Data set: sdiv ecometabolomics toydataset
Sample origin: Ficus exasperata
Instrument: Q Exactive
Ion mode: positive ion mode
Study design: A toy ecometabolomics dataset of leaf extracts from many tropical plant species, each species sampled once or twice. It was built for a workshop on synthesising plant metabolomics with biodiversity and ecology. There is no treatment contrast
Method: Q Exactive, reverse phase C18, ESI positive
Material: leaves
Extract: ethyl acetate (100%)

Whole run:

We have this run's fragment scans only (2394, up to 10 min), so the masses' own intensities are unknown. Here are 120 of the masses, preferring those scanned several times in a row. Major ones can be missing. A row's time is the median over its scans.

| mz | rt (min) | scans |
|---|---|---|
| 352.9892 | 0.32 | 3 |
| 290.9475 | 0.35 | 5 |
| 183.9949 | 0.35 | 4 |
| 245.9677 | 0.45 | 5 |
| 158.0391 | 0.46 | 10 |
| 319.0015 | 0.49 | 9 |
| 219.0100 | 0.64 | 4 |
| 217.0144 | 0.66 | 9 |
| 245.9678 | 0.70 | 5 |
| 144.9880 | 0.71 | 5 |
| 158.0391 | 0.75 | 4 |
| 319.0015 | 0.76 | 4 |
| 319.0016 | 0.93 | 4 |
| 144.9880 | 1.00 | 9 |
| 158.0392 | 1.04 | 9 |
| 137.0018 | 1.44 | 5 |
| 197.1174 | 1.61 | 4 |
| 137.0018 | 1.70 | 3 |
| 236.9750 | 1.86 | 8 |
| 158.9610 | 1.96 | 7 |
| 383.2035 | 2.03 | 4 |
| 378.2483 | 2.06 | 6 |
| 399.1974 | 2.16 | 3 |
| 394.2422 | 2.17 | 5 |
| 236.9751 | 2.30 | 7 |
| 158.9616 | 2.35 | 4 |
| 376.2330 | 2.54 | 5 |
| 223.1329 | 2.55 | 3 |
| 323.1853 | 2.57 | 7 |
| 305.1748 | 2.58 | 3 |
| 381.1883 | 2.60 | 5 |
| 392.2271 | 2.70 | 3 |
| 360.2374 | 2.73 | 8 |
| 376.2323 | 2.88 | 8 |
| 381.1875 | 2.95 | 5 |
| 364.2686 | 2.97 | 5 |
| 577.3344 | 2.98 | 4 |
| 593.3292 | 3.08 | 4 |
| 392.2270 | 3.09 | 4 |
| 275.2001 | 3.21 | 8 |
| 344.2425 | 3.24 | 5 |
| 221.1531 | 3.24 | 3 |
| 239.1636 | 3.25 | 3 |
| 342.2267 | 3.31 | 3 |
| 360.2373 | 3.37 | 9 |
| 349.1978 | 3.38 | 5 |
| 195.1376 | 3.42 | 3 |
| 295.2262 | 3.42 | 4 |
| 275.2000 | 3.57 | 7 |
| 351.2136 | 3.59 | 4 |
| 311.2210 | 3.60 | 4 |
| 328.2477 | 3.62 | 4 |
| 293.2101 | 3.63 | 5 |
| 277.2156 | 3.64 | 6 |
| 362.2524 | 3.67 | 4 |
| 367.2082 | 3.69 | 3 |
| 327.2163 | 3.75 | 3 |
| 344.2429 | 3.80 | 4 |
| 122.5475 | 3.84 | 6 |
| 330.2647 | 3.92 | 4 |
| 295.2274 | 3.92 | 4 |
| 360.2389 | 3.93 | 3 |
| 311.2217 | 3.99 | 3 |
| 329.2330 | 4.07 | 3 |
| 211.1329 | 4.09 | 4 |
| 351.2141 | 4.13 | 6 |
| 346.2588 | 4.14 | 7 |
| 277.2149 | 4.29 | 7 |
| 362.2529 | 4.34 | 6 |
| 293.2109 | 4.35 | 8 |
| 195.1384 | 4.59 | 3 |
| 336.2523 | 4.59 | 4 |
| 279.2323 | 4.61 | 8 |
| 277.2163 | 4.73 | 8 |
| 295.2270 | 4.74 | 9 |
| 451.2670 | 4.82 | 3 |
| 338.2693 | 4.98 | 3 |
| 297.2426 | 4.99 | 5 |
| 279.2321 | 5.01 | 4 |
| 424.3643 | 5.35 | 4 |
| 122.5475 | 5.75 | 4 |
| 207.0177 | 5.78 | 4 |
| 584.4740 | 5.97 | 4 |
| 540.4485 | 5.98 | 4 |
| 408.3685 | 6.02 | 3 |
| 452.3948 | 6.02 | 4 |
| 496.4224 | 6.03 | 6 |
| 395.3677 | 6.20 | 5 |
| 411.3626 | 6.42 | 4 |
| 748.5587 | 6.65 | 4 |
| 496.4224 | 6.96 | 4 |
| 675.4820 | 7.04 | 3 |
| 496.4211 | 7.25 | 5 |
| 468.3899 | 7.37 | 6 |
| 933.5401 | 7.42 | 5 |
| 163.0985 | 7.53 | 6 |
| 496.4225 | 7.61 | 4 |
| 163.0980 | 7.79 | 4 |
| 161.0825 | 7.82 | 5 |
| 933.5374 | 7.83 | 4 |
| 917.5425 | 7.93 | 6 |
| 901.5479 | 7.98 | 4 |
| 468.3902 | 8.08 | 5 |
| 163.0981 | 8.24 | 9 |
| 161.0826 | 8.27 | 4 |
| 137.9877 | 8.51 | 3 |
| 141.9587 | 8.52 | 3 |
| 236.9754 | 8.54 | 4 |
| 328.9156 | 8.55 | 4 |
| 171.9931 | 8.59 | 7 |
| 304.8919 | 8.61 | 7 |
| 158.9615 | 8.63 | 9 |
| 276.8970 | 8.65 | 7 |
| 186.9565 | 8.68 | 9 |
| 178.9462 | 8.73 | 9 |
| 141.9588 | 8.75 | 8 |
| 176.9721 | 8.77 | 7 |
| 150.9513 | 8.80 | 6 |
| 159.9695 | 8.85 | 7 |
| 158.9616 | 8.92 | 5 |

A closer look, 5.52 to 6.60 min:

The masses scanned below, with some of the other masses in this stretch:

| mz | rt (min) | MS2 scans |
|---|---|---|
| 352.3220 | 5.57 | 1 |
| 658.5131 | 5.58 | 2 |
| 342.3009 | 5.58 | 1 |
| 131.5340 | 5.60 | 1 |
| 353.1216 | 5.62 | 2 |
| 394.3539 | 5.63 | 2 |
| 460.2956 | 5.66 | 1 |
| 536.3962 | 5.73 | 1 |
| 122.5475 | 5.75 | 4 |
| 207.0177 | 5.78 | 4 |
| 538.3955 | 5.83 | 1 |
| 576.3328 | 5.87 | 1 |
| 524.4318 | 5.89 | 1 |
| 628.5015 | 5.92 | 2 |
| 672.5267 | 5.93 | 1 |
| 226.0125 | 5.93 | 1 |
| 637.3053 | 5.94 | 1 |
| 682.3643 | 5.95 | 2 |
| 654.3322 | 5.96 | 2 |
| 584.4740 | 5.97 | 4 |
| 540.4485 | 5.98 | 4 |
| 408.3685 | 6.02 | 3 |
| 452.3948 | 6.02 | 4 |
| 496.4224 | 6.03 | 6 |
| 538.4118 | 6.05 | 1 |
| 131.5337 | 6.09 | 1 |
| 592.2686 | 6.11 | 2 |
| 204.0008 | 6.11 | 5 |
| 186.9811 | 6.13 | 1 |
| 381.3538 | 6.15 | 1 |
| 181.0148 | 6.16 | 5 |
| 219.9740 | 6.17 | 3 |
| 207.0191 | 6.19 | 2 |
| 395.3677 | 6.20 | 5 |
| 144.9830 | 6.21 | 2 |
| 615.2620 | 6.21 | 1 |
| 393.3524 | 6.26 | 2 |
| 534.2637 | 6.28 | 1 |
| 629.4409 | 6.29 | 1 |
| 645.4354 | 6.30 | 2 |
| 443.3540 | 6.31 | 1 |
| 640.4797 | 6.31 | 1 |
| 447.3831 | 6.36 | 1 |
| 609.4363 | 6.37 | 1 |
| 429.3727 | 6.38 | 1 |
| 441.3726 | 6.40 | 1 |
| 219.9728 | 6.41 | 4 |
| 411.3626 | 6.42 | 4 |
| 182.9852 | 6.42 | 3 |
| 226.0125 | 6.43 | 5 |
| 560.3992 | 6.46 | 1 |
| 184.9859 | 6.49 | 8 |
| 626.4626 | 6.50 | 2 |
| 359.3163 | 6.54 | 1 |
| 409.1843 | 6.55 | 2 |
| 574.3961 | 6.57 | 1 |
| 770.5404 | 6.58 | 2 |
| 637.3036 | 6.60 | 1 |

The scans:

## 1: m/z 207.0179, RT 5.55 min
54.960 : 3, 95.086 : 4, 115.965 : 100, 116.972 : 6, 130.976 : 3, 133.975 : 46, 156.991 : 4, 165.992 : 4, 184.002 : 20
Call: Reads as inorganic or metal-containing ion. A better scan would help confirm this.

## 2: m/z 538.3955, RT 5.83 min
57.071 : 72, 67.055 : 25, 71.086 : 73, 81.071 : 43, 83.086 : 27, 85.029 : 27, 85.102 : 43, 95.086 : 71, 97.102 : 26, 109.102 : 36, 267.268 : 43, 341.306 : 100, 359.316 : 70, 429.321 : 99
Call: Probably MGMG 18:0, C27H52O9, as [M+NH4]+.
Fragment ions:
429.321 C24H45O6+
359.316 C21H43O4+
341.306 C21H41O3+
267.268 C18H35O+
109.102 C8H13+
97.102 C7H13+
95.086 C7H11+
85.102 C6H13+
85.029 C4H5O2+
83.086 C6H11+
81.071 C6H9+
71.086 C5H11+
67.055 C5H7+
57.071 C4H9+

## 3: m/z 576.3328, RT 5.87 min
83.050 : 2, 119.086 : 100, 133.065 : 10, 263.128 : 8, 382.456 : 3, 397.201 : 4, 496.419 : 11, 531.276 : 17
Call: Losses from the precursor: C2H7N to 531.276. Formula candidates: C35H46NO6+, score 0.09.

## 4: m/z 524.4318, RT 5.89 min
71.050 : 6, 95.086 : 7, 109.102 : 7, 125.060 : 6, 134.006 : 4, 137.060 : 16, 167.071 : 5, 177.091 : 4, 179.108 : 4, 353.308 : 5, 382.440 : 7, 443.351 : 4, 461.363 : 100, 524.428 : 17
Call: Tentative composition C31H58NO5+.
Fragment ions:
524.428 C31H58NO5+ precursor
461.363 C29H49O4+
443.351 C29H47O3+
353.308 C22H41O3+
179.108 C11H15O2+
177.091 C11H13O2+
167.071 C9H11O3+
137.060 C8H9O2+
125.060 C7H9O2+
109.102 C8H13+
95.086 C7H11+
71.050 C4H7O+

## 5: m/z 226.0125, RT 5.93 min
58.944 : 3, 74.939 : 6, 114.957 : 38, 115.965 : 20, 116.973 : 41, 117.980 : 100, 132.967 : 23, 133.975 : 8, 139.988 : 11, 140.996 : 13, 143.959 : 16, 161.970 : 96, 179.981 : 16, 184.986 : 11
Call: Reads as inorganic or metal-containing ion.

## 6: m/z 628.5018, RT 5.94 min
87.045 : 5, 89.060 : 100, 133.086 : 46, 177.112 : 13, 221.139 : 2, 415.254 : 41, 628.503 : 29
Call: [M+NH4]+ of C32H66O10; a weak lead is CCCCCCCCCCCCCCOCCOCCOCCOCCOCCOCCOCCOCCOCCO or something close to it. Class: Organooxygen compounds.
Fragment ions:
628.503 C32H70NO10+ precursor
415.254 C18H39O10+
177.112 C8H17O4+
133.086 C6H13O3+
89.060 C4H9O2+
87.045 C4H7O2+

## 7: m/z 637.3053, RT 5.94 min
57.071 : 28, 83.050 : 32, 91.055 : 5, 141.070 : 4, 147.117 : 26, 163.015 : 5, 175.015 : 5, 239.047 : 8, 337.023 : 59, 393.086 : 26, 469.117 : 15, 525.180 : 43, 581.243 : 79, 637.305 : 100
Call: Tentative composition C33H51O8P2+.
Fragment ions:
637.305 C33H51O8P2+ precursor
581.243 C29H43O8P2+
525.180 C25H35O8P2+
469.117 C21H27O8P2+
393.086 C15H23O8P2+
175.015 C6H8O4P+
163.015 C5H8O4P+
147.117 C11H15+
91.055 C7H7+
83.050 C5H7O+
57.071 C4H9+

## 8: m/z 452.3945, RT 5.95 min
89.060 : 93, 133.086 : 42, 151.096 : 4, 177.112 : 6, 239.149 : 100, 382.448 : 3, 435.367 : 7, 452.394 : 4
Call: Likely CCCCCCCCCCCCCCOCCOCCOCCOCCOCCO or a close isomer (C24H50O6, [M+NH4]+). Class: Organooxygen compounds.
Fragment ions:
452.394 C24H54NO6+ precursor
435.367 C24H51O6+
239.149 C10H23O6+

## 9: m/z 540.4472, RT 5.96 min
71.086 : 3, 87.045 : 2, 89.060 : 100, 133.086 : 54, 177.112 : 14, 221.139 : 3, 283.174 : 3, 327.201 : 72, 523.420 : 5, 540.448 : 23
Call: [M+NH4]+ of C28H58O8; a weak lead is CCCCCCCCCCCCCCOCCOCCOCCOCCOCCOCCOCCO or something close to it.
Fragment ions:
540.448 C28H62NO8+ precursor
523.420 C28H59O8+
327.201 C14H31O8+

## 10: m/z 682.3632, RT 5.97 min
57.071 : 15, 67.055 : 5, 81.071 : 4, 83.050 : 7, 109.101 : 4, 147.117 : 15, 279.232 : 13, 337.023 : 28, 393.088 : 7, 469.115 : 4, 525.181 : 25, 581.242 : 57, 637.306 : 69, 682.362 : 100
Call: Losses from the precursor: C2H7N to 637.306. By mass alone: 81.071 C6H9+, 67.055 C5H7+, 57.071 C4H9+.

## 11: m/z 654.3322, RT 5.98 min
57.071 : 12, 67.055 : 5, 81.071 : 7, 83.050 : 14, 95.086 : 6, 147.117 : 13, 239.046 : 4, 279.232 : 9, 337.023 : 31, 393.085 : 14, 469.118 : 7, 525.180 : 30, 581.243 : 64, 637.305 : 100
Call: Tentatively CC(C)(C)c1ccc(OP2(=O)OCC3(CO2)COP(=O)(Oc2ccc(C(C)(C)C)cc2C(C)(C)C)OC3)c(C(C)(C)C)c1 (C33H50O8P2, [M+NH4]+).
Fragment ions:
637.305 C33H51O8P2+
581.243 C29H43O8P2+
525.180 C25H35O8P2+
469.118 C21H27O8P2+
393.085 C15H23O8P2+
279.232 C18H31O2+
147.117 C11H15+
95.086 C7H11+
83.050 C5H7O+
81.071 C6H9+
67.055 C5H7+
57.071 C4H9+
Chance of each structure for C33H50O8P2 [M+NH4]+:
CC(C)(C)c1ccc(OP2(=O)OCC3(CO2)COP(=O)(Oc2ccc(C(C)(C)C)cc2C(C)(C)C)OC3)c(C(C)(C)C)c1 (0.50)
not listed (0.50)

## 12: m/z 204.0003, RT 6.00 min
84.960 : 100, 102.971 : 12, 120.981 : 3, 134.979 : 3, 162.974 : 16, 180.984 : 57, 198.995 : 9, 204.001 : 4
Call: Reads as inorganic or metal-containing ion.

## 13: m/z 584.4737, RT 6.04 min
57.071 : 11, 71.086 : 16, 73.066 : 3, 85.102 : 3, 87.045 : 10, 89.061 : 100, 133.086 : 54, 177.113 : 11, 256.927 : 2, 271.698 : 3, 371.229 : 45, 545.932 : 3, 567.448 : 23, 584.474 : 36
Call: Likely CCCCCCCCCCCCCCOCCOCCOCCOCCOCCOCCOCCOCCO or a close isomer (C30H62O9, [M+NH4]+).
Fragment ions:
584.474 C30H66NO9+ precursor
567.448 C30H63O9+
371.229 C16H35O9+
177.113 C8H17O4+
133.086 C6H13O3+
89.061 C4H9O2+
87.045 C4H7O2+
71.086 C5H11+
57.071 C4H9+

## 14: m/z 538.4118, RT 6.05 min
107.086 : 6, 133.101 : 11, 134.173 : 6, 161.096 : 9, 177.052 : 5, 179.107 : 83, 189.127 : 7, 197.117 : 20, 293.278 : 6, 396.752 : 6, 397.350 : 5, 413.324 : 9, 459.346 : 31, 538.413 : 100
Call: Formula candidates: C31H56NO6+, score 0.55. If C31H56NO6+: assigned ions: 459.346 C29H47O4+, 413.324 C24H45O5+, 397.350 C28H45O+, 197.117 C11H17O3+, 189.127 C13H17O+, 179.107 C11H15O2+, 161.096 C11H13O+, 133.101 C10H13+, 107.086 C8H11+.

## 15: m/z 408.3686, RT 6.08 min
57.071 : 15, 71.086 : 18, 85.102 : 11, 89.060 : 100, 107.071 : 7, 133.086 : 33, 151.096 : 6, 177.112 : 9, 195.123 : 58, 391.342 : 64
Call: [M+NH4]+ of C22H46O5; a weak lead is 2-[2-[2-(2-tetradecoxyethoxy)ethoxy]ethoxy]ethanol, CCCCCCCCCCCCCCOCCOCCOCCOCCO or something close to it.
Fragment ions:
391.342 C22H47O5+
195.123 C8H19O5+
151.096 C6H15O4+
107.071 C4H11O3+
85.102 C6H13+
71.086 C5H11+
57.071 C4H9+

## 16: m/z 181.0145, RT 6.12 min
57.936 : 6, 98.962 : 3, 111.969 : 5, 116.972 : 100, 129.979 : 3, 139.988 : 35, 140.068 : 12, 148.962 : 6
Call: Reads as inorganic or metal-containing ion.

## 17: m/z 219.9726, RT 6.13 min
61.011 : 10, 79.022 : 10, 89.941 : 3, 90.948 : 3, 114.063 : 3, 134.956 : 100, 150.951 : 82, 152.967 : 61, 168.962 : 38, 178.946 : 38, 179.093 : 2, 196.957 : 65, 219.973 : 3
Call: Reads as inorganic or metal-containing ion.

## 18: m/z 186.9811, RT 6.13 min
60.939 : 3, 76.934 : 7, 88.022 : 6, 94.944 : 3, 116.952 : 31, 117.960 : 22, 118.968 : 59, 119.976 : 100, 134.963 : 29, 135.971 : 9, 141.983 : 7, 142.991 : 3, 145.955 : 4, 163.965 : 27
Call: Reads as inorganic or metal-containing ion.

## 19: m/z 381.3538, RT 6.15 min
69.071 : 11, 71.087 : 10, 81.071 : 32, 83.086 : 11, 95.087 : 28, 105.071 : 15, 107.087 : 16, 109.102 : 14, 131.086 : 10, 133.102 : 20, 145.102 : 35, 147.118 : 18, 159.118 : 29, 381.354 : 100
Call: Ion C28H45+, likely [M+H-2H2O]+ of C28H48O2; structure open. Class: Steroids and steroid derivatives.
Fragment ions:
381.354 C28H45+ precursor
159.118 C12H15+
147.118 C11H15+
145.102 C11H13+
133.102 C10H13+
131.086 C10H11+
109.102 C8H13+
107.087 C8H11+
105.071 C8H9+
95.087 C7H11+
83.086 C6H11+
81.071 C6H9+
71.087 C5H11+
69.071 C5H9+
Chance of each structure for C28H48O2 [M+H-2H2O]+:
CC(C)C(C)CCC(C)C1CCC2C3C(O)C=C4CC(O)CCC4(C)C3CCC12C (0.10)
not listed (0.90)

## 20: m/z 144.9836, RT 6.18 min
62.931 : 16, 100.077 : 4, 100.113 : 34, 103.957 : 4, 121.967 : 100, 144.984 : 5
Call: Reads as inorganic or metal-containing ion.

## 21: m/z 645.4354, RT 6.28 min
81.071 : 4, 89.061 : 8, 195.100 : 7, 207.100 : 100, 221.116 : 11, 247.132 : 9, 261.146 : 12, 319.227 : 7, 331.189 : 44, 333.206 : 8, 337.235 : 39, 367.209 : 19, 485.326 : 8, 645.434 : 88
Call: By mass alone: 89.061 C4H9O2+. Formula candidates: C36H62NaO8+, score 0.38.

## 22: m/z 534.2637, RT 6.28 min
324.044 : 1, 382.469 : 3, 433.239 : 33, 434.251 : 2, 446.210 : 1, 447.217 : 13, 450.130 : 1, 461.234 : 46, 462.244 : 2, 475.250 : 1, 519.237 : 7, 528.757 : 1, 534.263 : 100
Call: Formula candidates: C35H36NO4+, score 0.09.

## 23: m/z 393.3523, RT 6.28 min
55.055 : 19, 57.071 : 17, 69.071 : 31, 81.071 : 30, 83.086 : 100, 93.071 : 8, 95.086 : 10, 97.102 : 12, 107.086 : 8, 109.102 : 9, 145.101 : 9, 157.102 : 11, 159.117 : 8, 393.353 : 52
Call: Tentative composition C29H45+.
Fragment ions:
393.353 C29H45+ precursor
159.117 C12H15+
157.102 C12H13+
145.101 C11H13+
109.102 C8H13+
107.086 C8H11+
97.102 C7H13+
95.086 C7H11+
93.071 C7H9+
83.086 C6H11+
81.071 C6H9+
69.071 C5H9+
57.071 C4H9+
55.055 C4H7+
Chance of each structure:
7alpha-Hydroxystigmasterol, CCC(C=CC(C)C1CCC2C3C(O)C=C4CC(O)CCC4(C)C3CCC12C)C(C)C as [M+H-2H2O]+ (0.08)
CCC(C=CC(C)C1CCC2C3C=CC4=CC=CCC4(C)C3CCC12C)C(C)C as [M+H]+ (0.05)
CCC(C=CC(C)C1CCC2C3CC=C4CC(O)CC(O)C4(C)C3CCC12C)C(C)C as [M+H-2H2O]+ (0.05)
not listed (0.82)

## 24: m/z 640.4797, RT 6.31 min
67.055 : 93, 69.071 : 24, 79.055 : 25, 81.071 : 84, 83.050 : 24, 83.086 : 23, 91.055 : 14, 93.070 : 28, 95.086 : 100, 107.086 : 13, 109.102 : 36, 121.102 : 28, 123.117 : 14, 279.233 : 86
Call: By mass alone: 107.086 C8H11+, 95.086 C7H11+, 93.070 C7H9+, 91.055 C7H7+, 83.086 C6H11+, 81.071 C6H9+, 79.055 C6H7+, 69.071 C5H9+, 67.055 C5H7+. Formula candidates: C36H66NO8+, score 0.33.

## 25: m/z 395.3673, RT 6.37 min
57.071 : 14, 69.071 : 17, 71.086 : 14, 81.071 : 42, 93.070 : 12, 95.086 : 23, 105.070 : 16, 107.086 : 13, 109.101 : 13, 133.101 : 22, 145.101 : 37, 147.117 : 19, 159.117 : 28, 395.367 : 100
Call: Ion C29H47+, likely [M+H-2H2O]+ of C29H50O2; structure open. Class: Steroids and steroid derivatives.
Fragment ions:
395.367 C29H47+ precursor
159.117 C12H15+
147.117 C11H15+
145.101 C11H13+
133.101 C10H13+
109.101 C8H13+
107.086 C8H11+
105.070 C8H9+
95.086 C7H11+
93.070 C7H9+
81.071 C6H9+
71.086 C5H11+
69.071 C5H9+
57.071 C4H9+

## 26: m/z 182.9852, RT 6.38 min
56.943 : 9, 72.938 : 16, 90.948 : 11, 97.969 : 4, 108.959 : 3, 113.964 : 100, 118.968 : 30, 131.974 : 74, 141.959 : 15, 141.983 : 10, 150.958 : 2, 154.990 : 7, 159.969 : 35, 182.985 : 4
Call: Reads as inorganic or metal-containing ion.

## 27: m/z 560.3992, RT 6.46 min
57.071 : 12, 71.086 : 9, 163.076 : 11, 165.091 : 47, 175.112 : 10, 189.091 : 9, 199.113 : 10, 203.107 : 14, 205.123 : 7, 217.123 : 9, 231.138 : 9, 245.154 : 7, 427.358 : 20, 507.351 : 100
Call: By mass alone: 71.086 C5H11+, 57.071 C4H9+. Formula candidates: C33H54NO6+, score 0.11.

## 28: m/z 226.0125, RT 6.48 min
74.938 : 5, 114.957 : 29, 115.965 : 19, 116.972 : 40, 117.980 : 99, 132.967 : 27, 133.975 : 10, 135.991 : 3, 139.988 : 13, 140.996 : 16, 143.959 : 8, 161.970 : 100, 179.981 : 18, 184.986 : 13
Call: Reads as inorganic or metal-containing ion.

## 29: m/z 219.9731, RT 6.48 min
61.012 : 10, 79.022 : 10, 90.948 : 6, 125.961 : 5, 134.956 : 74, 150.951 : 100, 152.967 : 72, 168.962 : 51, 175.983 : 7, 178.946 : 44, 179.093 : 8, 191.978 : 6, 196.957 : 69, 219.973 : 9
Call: Reads as inorganic or metal-containing ion.

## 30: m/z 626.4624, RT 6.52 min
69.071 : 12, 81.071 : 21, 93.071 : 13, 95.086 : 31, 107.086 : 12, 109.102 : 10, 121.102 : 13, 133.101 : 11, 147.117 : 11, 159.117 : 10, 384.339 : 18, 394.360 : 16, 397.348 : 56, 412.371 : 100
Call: Tentative composition C35H64NO8+.
Fragment ions:
159.117 C12H15+
147.117 C11H15+
133.101 C10H13+
121.102 C9H13+
109.102 C8H13+
107.086 C8H11+
95.086 C7H11+
93.071 C7H9+
81.071 C6H9+
69.071 C5H9+

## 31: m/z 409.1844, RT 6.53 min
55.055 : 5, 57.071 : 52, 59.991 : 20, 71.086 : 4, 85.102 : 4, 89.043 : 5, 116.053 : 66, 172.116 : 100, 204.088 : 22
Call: By mass alone: 57.071 C4H9+, 55.055 C4H7+.

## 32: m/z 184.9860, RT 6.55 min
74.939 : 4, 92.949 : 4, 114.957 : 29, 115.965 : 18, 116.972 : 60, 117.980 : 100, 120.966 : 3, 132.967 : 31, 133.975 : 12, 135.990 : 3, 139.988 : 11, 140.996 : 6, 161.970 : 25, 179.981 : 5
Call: Reads as inorganic or metal-containing ion.

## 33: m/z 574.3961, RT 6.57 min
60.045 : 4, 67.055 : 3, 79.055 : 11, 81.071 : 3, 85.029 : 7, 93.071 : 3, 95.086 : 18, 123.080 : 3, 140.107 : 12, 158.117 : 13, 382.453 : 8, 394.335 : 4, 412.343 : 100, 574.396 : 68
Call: Losses from the precursor: C6H10O5 to 412.343. By mass alone: 95.086 C7H11+, 85.029 C4H5O2+, 79.055 C6H7+. Formula candidates: C30H56NO9+, score 0.38.

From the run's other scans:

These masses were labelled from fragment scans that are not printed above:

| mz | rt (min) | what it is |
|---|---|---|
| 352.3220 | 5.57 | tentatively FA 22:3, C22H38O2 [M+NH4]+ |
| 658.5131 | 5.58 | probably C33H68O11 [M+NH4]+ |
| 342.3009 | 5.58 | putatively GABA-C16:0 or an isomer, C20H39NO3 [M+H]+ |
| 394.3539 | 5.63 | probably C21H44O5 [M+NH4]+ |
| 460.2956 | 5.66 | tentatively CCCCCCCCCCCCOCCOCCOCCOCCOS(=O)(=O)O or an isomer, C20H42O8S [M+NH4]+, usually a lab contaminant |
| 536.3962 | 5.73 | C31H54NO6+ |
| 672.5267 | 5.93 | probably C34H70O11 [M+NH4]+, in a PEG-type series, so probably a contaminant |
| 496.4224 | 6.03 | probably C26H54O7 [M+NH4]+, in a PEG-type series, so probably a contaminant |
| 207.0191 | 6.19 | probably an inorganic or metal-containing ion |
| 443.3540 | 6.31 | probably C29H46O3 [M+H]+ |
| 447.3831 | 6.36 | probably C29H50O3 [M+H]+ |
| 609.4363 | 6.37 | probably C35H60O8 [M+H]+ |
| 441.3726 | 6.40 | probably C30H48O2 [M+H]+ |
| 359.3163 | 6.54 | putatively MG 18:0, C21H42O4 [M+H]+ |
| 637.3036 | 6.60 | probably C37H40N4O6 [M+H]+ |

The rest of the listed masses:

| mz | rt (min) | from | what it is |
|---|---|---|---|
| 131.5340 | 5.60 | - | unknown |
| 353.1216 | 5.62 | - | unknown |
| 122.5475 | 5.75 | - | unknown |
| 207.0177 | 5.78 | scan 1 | probably an inorganic or metal-containing ion |
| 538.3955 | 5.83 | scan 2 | likely MGMG 18:0, C27H52O9 [M+NH4]+ |
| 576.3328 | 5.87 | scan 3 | unknown |
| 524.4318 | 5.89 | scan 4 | tentatively C31H58NO5+ |
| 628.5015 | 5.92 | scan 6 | tentatively CCCCCCCCCCCCCCOCCOCCOCCOCCOCCOCCOCCOCCOCCO or an isomer, C32H66O10 [M+NH4]+, usually a lab contaminant |
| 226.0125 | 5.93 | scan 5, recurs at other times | probably an inorganic or metal-containing ion (perhaps background, or a peak's tail) |
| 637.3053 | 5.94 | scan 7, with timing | probably [M+H]+ of the molecule that gives 654.3322 (C33H50O8P2), usually a lab contaminant |
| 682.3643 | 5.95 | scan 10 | unknown |
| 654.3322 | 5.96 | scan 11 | tentatively CC(C)(C)c1ccc(OP2(=O)OCC3(CO2)COP(=O)(Oc2ccc(C(C)(C)C)cc2C(C)(C)C)OC3)c(C(C)(C)C)c1, C33H50O8P2 [M+NH4]+, usually a lab contaminant |
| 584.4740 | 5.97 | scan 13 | likely CCCCCCCCCCCCCCOCCOCCOCCOCCOCCOCCOCCOCCO or an isomer, C30H62O9 [M+NH4]+, usually a lab contaminant |
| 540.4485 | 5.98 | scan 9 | tentatively CCCCCCCCCCCCCCOCCOCCOCCOCCOCCOCCOCCO or an isomer, C28H58O8 [M+NH4]+, usually a lab contaminant |
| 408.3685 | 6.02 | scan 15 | tentatively 2-[2-[2-(2-tetradecoxyethoxy)ethoxy]ethoxy]ethanol or an isomer, C22H46O5 [M+NH4]+, usually a lab contaminant |
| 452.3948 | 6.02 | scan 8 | likely CCCCCCCCCCCCCCOCCOCCOCCOCCOCCO or an isomer, C24H50O6 [M+NH4]+, usually a lab contaminant |
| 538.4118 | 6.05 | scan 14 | unknown |
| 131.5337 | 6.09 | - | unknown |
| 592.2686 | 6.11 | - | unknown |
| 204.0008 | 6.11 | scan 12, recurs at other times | probably an inorganic or metal-containing ion (perhaps background, or a peak's tail) |
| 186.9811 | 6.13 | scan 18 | probably an inorganic or metal-containing ion |
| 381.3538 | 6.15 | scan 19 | probably C28H48O2 [M+H-2H2O]+ |
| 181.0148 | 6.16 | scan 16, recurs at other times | probably an inorganic or metal-containing ion (perhaps background, or a peak's tail) |
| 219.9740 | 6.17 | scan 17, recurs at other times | probably an inorganic or metal-containing ion (perhaps background, or a peak's tail) |
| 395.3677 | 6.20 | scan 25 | probably C29H50O2 [M+H-2H2O]+ |
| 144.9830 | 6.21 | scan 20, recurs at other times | probably an inorganic or metal-containing ion (perhaps background, or a peak's tail) |
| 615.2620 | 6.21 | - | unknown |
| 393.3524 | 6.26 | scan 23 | tentatively C29H45+ |
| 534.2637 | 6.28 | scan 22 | unknown |
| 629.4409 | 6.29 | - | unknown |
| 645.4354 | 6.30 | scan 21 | unknown |
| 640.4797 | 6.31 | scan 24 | unknown |
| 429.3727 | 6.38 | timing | probably [M+H-H2O]+ of the molecule that gives 447.3831 (C29H50O3) |
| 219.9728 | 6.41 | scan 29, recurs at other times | probably an inorganic or metal-containing ion (perhaps background, or a peak's tail) |
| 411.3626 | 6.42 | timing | probably [M+H-2H2O]+ of the molecule that gives 447.3831 (C29H50O3) |
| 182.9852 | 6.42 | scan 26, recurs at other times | probably an inorganic or metal-containing ion (perhaps background, or a peak's tail) |
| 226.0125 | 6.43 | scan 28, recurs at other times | probably an inorganic or metal-containing ion (perhaps background, or a peak's tail) |
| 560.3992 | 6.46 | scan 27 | unknown |
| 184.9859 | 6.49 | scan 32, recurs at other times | probably an inorganic or metal-containing ion (perhaps background, or a peak's tail) |
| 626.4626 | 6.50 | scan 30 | tentatively C35H64NO8+ |
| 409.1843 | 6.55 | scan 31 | unknown |
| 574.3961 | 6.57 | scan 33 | unknown |
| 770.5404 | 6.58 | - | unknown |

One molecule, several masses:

- At 5.96 min, 2 masses probably come from one molecule, tentatively CC(C)(C)c1ccc(OP2(=O)OCC3(CO2)COP(=O)(Oc2ccc(C(C)(C)C)cc2C(C)(C)C)OC3)c(C(C)(C)C)c1 (C33H50O8P2), usually a lab contaminant: 654.3322 [M+NH4]+ and 637.3053 [M+H]+.
- At 6.36 min, 3 masses probably come from one molecule, C29H50O3: 447.3831 [M+H]+, 429.3727 [M+H-H2O]+ and 411.3626 [M+H-2H2O]+.